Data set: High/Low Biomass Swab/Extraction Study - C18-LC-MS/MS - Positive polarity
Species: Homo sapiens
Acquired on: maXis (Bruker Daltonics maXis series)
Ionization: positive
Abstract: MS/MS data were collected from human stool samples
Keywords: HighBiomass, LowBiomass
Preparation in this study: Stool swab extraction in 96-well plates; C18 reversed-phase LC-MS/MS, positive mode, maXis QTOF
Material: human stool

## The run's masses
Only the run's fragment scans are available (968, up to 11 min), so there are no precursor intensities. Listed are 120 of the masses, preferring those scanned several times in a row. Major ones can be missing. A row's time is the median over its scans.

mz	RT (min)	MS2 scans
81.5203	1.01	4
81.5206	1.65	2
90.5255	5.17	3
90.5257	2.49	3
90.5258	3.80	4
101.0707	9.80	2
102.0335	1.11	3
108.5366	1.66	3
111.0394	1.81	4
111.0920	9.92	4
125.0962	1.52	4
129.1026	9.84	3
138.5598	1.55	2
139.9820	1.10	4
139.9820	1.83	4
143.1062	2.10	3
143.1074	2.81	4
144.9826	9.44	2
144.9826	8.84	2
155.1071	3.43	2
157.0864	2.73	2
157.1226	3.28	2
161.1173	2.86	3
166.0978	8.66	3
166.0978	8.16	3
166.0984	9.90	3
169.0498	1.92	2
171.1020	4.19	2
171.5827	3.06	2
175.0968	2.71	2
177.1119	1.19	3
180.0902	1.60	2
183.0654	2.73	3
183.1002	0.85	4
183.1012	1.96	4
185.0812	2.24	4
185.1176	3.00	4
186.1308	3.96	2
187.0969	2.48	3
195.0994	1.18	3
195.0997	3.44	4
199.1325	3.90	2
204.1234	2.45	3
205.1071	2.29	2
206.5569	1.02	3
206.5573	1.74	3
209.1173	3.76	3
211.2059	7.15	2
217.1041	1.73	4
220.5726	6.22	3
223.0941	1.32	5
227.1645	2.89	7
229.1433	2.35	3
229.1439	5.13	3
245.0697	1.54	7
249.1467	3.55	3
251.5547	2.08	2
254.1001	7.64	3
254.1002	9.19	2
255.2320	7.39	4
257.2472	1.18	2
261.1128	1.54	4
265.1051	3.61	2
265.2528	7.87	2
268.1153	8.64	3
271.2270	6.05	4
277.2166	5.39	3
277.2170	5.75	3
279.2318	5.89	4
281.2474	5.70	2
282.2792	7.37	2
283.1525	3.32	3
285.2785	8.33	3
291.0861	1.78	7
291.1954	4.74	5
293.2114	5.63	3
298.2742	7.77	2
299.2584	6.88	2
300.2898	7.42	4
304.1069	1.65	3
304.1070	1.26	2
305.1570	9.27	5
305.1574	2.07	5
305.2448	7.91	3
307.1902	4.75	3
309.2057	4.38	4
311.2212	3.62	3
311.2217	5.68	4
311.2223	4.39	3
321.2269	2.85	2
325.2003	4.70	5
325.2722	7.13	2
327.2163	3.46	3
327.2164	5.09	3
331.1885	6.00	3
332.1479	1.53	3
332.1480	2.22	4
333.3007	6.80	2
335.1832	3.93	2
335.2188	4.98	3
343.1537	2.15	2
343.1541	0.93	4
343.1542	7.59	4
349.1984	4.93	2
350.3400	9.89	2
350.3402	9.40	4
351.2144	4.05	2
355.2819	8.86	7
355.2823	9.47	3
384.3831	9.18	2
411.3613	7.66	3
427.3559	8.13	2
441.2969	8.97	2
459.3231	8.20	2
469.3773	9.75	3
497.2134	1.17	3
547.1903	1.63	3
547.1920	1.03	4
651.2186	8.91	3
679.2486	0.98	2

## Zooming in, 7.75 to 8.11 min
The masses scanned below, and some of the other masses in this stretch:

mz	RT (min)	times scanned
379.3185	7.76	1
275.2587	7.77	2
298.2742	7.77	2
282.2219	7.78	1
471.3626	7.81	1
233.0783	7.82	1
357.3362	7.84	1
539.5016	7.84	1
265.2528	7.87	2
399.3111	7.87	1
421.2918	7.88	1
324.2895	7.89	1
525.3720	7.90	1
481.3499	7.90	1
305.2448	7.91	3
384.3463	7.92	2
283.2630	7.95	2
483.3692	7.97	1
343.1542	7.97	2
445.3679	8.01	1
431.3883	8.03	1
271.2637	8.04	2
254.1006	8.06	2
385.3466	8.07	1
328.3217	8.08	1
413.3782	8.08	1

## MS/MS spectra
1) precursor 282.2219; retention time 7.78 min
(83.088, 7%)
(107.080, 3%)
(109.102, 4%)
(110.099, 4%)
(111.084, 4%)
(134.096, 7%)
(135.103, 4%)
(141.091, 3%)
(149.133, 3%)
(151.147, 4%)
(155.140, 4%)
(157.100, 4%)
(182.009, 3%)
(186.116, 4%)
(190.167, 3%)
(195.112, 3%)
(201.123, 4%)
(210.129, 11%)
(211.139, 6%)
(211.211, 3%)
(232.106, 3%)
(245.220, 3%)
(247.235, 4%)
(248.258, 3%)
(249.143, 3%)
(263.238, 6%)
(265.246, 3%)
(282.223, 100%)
Ion formula probably C20H28N+.

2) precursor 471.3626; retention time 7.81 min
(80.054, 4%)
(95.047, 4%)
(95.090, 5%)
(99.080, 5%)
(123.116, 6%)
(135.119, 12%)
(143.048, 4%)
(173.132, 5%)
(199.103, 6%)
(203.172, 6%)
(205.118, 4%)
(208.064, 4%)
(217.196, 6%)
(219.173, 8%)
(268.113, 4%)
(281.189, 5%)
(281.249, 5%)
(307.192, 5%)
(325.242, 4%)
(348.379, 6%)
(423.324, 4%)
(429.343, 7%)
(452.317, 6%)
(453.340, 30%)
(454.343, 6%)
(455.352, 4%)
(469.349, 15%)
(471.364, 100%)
No confident formula. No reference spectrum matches.

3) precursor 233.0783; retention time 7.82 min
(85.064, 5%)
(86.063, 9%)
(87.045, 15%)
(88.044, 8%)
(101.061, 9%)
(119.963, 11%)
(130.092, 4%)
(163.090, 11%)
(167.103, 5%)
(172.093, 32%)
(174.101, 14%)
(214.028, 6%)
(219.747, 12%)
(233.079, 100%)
By mass alone: 101.061 C5H9O2+, 87.045 C4H7O2+. No confident formula. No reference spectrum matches.

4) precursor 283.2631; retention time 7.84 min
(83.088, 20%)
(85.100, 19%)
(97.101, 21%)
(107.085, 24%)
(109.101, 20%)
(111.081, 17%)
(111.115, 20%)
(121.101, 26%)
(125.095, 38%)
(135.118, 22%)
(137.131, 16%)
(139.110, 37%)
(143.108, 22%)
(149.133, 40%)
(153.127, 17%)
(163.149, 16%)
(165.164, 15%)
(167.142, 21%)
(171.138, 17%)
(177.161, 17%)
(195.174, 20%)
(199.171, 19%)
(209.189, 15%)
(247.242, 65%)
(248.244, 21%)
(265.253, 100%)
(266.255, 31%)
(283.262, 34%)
Ion formula C18H35O2+; adduct and structure open. Estimated probability 1.00.
Peak assignments:
85.100 = C6H13+
97.101 = C7H13+
107.085 = C8H11+
109.101 = C8H13+
111.081 = C7H11O+
111.115 = C8H15+
121.101 = C9H13+
125.095 = C8H13O+
135.118 = C10H15+
139.110 = C9H15O+
143.108 = C8H15O2+
149.133 = C11H17+
153.127 = C10H17O+
165.164 = C12H21+
167.142 = C11H19O+
171.138 = C10H19O2+
195.174 = C13H23O+ (loss of C5H12O)
199.171 = C12H23O2+ (loss of C6H12)
209.189 = C14H25O+ (loss of C4H10O)
247.242 = C18H31+ (loss of 2 H2O)
265.253 = C18H33O+ (loss of H2O)
283.262 = C18H35O2+ precursor

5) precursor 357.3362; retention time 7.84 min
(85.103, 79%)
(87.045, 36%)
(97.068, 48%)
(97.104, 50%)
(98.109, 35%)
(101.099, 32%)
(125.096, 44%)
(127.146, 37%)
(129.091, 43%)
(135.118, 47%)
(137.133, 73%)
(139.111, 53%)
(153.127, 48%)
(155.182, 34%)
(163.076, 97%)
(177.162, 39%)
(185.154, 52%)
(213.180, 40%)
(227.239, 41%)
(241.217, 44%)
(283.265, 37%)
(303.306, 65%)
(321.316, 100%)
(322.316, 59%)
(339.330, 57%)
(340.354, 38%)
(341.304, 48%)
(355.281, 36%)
Likely formula C22H44O3 ([M+H]+, ion C22H45O3+). Estimated probability 0.94.
Peak assignments:
85.103 = C6H13+
87.045 = C4H7O2+
125.096 = C8H13O+
129.091 = C7H13O2+
135.118 = C10H15+
137.133 = C10H17+
139.111 = C9H15O+
153.127 = C10H17O+
185.154 = C11H21O2+
227.239 = C15H31O+
241.217 = C15H29O2+
283.265 = C18H35O2+ (loss of C4H10O)
303.306 = C22H39+ (loss of 3 H2O)
321.316 = C22H41O+ (loss of 2 H2O)
341.304 = C21H41O3+ (loss of CH4)
Candidates for C22H44O3 [M+H]+, with the chance of each:
9-hydroxydocosanoic acid, CCCCCCCCCCCCCC(O)CCCCCCCC(=O)O 0.13
12-hydroxydocosanoic acid, CCCCCCCCCCC(O)CCCCCCCCCCC(=O)O (in silico) 0.05
14-hydroxydocosanoic acid, CCCCCCCCC(O)CCCCCCCCCCCCC(=O)O 0.05
something else 0.77

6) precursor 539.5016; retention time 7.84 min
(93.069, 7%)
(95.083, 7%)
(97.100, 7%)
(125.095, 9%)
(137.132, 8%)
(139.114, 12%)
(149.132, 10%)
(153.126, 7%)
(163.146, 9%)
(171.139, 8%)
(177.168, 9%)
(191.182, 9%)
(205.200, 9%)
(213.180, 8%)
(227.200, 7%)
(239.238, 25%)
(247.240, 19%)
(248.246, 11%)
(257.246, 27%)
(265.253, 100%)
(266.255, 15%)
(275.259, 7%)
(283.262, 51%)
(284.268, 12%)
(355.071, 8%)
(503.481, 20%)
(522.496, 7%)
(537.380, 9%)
Ion formula C34H67O4+; adduct and structure open. Estimated probability 1.00. Likely class: Fatty Acyls.
Peak assignments:
93.069 = C7H9+
97.100 = C7H13+
125.095 = C8H13O+
137.132 = C10H17+
149.132 = C11H17+
171.139 = C10H19O2+
227.200 = C14H27O2+
239.238 = C16H31O+
247.240 = C18H31+
257.246 = C16H33O2+
265.253 = C18H33O+
275.259 = C16H35O3+
283.262 = C18H35O2+
503.481 = C34H63O2+ (loss of 2 H2O)

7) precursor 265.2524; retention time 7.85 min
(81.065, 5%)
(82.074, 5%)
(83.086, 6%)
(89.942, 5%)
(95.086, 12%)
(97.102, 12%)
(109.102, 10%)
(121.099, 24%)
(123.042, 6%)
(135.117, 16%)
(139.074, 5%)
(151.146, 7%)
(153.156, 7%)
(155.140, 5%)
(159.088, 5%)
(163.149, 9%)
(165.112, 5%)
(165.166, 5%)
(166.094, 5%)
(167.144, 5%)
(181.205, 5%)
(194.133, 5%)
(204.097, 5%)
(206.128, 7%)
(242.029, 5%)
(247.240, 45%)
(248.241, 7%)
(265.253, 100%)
Ion formula C18H33O+; adduct and structure open. Estimated probability 1.00.
Peak assignments:
83.086 = C6H11+
95.086 = C7H11+
97.102 = C7H13+
109.102 = C8H13+
135.117 = C10H15+
163.149 = C12H19+
167.144 = C11H19O+ (loss of C7H14)
247.240 = C18H31+ (loss of H2O)
265.253 = C18H33O+ precursor

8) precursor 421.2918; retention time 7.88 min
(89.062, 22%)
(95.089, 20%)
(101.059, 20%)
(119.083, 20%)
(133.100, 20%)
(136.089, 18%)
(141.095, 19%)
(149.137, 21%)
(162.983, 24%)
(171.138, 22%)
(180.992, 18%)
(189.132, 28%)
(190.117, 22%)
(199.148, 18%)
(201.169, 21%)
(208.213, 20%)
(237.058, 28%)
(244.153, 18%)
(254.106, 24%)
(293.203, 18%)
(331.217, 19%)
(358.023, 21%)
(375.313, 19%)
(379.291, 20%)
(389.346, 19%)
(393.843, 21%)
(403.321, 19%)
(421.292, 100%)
Ion formula probably C23H42NaO5+. Another ion of the same compound would help confirm this. Much of the strong signal is not assigned to this ion.

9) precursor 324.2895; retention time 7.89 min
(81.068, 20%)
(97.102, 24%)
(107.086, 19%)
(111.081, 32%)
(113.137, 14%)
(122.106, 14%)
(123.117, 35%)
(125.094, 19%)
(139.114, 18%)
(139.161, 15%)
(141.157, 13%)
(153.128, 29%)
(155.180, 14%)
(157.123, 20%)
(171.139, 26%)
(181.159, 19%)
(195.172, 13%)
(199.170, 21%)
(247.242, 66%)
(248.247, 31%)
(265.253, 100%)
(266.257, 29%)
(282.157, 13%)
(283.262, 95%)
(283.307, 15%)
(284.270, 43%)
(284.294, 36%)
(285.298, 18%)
Ion formula probably C20H38NO2+. Estimated probability 0.64.
Peak assignments:
97.102 = C7H13+
107.086 = C8H11+
111.081 = C7H11O+
123.117 = C9H15+
153.128 = C10H17O+
155.180 = C11H23+
157.123 = C9H17O2+
171.139 = C10H19O2+
181.159 = C12H21O+
199.170 = C12H23O2+
247.242 = C18H31+ (loss of C2H7NO2)
265.253 = C18H33O+ (loss of C2H5NO)
283.262 = C18H35O2+ (loss of C2H3N)

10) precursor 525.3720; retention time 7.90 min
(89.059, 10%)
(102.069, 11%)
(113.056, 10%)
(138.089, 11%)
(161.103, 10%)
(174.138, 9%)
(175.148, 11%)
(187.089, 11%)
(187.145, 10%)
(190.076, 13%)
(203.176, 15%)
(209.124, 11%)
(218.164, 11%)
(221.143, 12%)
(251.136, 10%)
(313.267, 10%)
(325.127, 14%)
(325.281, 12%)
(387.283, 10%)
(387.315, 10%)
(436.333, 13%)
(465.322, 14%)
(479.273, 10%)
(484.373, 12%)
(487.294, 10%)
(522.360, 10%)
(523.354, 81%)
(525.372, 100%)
By mass alone: 89.059 C4H9O2+. No confident formula. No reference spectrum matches.

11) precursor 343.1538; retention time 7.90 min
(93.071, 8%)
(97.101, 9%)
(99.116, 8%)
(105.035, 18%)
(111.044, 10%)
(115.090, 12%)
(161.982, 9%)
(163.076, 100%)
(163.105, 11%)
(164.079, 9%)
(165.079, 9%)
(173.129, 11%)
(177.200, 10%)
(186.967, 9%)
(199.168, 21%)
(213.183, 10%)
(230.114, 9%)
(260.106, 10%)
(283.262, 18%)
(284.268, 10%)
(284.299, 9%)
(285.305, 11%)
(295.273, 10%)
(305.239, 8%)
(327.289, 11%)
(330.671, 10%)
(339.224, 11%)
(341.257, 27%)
Ion formula probably C20H23O5+. Much of the strong signal is not assigned to this ion.

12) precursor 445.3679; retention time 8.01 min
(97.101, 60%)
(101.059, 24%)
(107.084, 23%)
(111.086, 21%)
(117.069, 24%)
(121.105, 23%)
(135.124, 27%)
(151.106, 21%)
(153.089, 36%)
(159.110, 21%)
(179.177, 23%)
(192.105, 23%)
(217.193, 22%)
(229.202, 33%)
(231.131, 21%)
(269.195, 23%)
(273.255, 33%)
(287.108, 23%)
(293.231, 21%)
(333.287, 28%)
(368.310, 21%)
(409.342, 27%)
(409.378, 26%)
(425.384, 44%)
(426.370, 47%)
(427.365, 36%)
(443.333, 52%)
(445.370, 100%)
Ion formula probably C29H49O3+. Much of the strong signal is not assigned to this ion.

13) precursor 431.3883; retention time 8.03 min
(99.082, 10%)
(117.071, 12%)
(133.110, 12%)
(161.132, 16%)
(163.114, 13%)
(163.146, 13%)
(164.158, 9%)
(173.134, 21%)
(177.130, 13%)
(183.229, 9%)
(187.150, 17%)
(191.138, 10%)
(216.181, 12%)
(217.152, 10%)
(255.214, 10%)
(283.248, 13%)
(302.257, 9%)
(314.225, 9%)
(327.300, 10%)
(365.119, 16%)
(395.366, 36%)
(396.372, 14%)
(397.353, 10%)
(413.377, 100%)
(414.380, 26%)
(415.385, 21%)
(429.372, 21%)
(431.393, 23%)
Ion formula probably C29H51O2+. Estimated probability 0.79.
Peak assignments:
99.082 = C6H11O+
117.071 = C9H9+
161.132 = C12H17+
173.134 = C13H17+
187.150 = C14H19+
395.366 = C29H47+ (loss of 2 H2O)
413.377 = C29H49O+ (loss of H2O)
431.393 = C29H51O2+ precursor

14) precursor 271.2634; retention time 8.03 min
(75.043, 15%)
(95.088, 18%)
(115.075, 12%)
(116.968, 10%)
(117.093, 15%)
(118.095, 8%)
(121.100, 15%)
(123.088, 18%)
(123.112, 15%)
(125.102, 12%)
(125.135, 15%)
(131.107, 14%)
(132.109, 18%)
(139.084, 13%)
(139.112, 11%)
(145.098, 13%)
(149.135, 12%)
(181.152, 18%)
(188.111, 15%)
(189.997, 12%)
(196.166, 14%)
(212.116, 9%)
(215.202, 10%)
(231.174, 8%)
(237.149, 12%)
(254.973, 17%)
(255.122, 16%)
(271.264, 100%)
Ion formula probably C17H35O2+. A better scan would help confirm this. Much of the strong signal is not assigned to this ion.

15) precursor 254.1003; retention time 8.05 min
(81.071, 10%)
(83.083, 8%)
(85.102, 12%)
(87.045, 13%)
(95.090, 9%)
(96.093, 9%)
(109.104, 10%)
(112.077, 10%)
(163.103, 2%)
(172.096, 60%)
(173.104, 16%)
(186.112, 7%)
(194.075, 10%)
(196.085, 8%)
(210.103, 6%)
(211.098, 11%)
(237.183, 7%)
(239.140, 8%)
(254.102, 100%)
Likely formula C10H17NO5 ([M+Na]+, ion C10H17NNaO5+). Estimated probability 0.84. Likely class: Carboxylic acids and derivatives. A better scan would help confirm this.
Peak assignments:
81.071 = C6H9+
85.102 = C6H13+
87.045 = C4H7O2+
112.077 = C6H10NO+
172.096 = C8H14NO3+ (loss of C2H3NaO2)
186.112 = C9H16NO3+ (loss of CHNaO2)
254.102 = C10H17NNaO5+ precursor
Candidates for C10H17NO5 [M+Na]+, with the chance of each:
2-[acetyl(2-acetyloxyethyl)amino]ethyl acetate, CC(=O)OCCN(CCOC(C)=O)C(C)=O 0.34
(2-acetamido-3-acetyloxybutyl) acetate, CC(=O)NC(COC(C)=O)C(C)OC(C)=O 0.03
something else 0.63

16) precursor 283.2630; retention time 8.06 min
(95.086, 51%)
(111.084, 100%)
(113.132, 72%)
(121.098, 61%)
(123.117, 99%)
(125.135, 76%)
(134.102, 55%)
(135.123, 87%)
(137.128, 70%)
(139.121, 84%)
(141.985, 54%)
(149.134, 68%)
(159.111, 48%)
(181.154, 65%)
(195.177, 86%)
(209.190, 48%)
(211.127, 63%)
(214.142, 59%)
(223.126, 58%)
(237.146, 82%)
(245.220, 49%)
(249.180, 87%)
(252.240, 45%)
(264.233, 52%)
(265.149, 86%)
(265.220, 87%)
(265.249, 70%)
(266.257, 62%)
Ion formula probably C18H35O2+. Much of the strong signal is not assigned to this ion.

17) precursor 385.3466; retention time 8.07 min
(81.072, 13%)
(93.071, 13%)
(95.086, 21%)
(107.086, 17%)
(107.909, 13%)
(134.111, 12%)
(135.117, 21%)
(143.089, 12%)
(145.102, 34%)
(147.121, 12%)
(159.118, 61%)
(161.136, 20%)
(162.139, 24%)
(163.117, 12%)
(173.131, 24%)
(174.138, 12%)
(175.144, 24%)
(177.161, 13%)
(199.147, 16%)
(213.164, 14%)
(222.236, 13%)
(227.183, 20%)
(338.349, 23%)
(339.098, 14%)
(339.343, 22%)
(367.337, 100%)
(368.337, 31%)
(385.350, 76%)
Ion formula C27H45O+; adduct and structure open. Estimated probability 0.99. Likely class: Steroids and steroid derivatives.
Peak assignments:
93.071 = C7H9+
95.086 = C7H11+
107.086 = C8H11+
135.117 = C10H15+
145.102 = C11H13+
159.118 = C12H15+
173.131 = C13H17+
199.147 = C15H19+
213.164 = C16H21+
367.337 = C27H43+ (loss of H2O)
385.350 = C27H45O+ precursor
Candidates for C27H44O [M+H]+, with the chance of each:
Occelasterol, CCC(C)C=CC(C)C1CCC2C3CC=C4CC(O)CCC4(C)C3CCC12C 0.06
9(10-6)abeo-5(10),7-cholestadien-3-ol, CC1=C(C2C=C3C2CCC2(C)C3CCC2C(C)CCCC(C)C)CC(O)CC1 0.05
something else 0.89

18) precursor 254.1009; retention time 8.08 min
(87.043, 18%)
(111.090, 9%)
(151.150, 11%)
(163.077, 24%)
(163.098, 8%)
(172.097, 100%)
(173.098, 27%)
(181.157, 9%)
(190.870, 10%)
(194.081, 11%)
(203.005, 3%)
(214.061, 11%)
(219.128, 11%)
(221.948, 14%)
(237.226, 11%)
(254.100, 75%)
Likely formula C10H17NO5 ([M+Na]+, ion C10H17NNaO5+). A better scan would help confirm this. Estimated probability 0.74.
Peak assignments:
87.043 = C4H7O2+
163.077 = C10H11O2+
163.098 = C7H15O4+ (loss of C3H2NNaO)
172.097 = C8H14NO3+ (loss of C2H3NaO2)
194.081 = C10H12NO3+
254.100 = C10H17NNaO5+ precursor
Candidates for C10H17NO5 [M+Na]+, with the chance of each:
2-[acetyl(2-acetyloxyethyl)amino]ethyl acetate, CC(=O)OCCN(CCOC(C)=O)C(C)=O 0.42
something else 0.58

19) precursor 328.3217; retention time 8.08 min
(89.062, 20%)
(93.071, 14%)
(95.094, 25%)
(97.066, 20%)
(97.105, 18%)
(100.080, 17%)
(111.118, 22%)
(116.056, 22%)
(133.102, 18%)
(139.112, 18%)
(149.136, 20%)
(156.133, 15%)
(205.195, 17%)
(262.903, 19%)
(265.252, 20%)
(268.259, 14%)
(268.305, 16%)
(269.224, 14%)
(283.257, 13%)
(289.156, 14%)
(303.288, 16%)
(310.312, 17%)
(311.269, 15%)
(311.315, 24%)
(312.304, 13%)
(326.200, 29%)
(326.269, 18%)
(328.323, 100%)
Ion formula probably C20H42NO2+. Much of the strong signal is not assigned to this ion.

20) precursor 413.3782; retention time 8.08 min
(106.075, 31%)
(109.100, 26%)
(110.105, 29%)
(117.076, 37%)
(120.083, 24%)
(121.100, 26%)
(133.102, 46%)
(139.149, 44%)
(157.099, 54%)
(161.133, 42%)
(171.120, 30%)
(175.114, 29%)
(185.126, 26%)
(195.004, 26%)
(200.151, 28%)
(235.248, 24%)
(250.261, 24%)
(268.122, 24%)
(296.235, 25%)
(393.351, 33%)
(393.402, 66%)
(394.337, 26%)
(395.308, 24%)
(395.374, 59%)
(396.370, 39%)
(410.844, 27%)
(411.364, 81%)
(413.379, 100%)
Ion formula probably C29H49O+. Much of the strong signal is not assigned to this ion.

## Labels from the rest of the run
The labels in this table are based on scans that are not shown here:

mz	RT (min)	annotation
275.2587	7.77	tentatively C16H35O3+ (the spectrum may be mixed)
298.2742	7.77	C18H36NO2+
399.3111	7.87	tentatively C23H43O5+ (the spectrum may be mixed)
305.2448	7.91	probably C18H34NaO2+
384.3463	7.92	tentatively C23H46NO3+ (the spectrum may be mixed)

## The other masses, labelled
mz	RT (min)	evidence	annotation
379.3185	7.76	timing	probably [M+Na]+ of the molecule that gives 357.3362 (C22H44O3)
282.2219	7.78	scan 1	tentatively C20H28N+
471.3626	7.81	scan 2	unassigned
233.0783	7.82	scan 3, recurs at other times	unassigned (perhaps background, or a peak's tail)
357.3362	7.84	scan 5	probably C22H44O3 [M+H]+
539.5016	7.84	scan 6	C34H67O4+
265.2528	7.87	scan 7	C18H33O+
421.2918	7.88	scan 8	tentatively C23H42NaO5+ (the spectrum may be mixed)
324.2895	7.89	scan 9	tentatively C20H38NO2+
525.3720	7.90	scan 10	unassigned
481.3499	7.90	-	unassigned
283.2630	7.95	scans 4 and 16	C18H35O2+
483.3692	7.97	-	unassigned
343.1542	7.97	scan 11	tentatively C20H23O5+ (the spectrum may be mixed)
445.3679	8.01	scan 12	tentatively C29H49O3+ (the spectrum may be mixed)
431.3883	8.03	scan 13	tentatively C29H51O2+
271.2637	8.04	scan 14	tentatively C17H35O2+ (the spectrum may be mixed)
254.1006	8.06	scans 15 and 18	probably C10H17NO5 [M+Na]+
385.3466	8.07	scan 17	C27H45O+
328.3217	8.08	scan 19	tentatively C20H42NO2+ (the spectrum may be mixed)
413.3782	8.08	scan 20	tentatively C29H49O+ (the spectrum may be mixed)

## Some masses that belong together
- At 7.84 min, 2 masses probably come from one molecule, C22H44O3: 357.3362 [M+H]+ and 379.3185 [M+Na]+.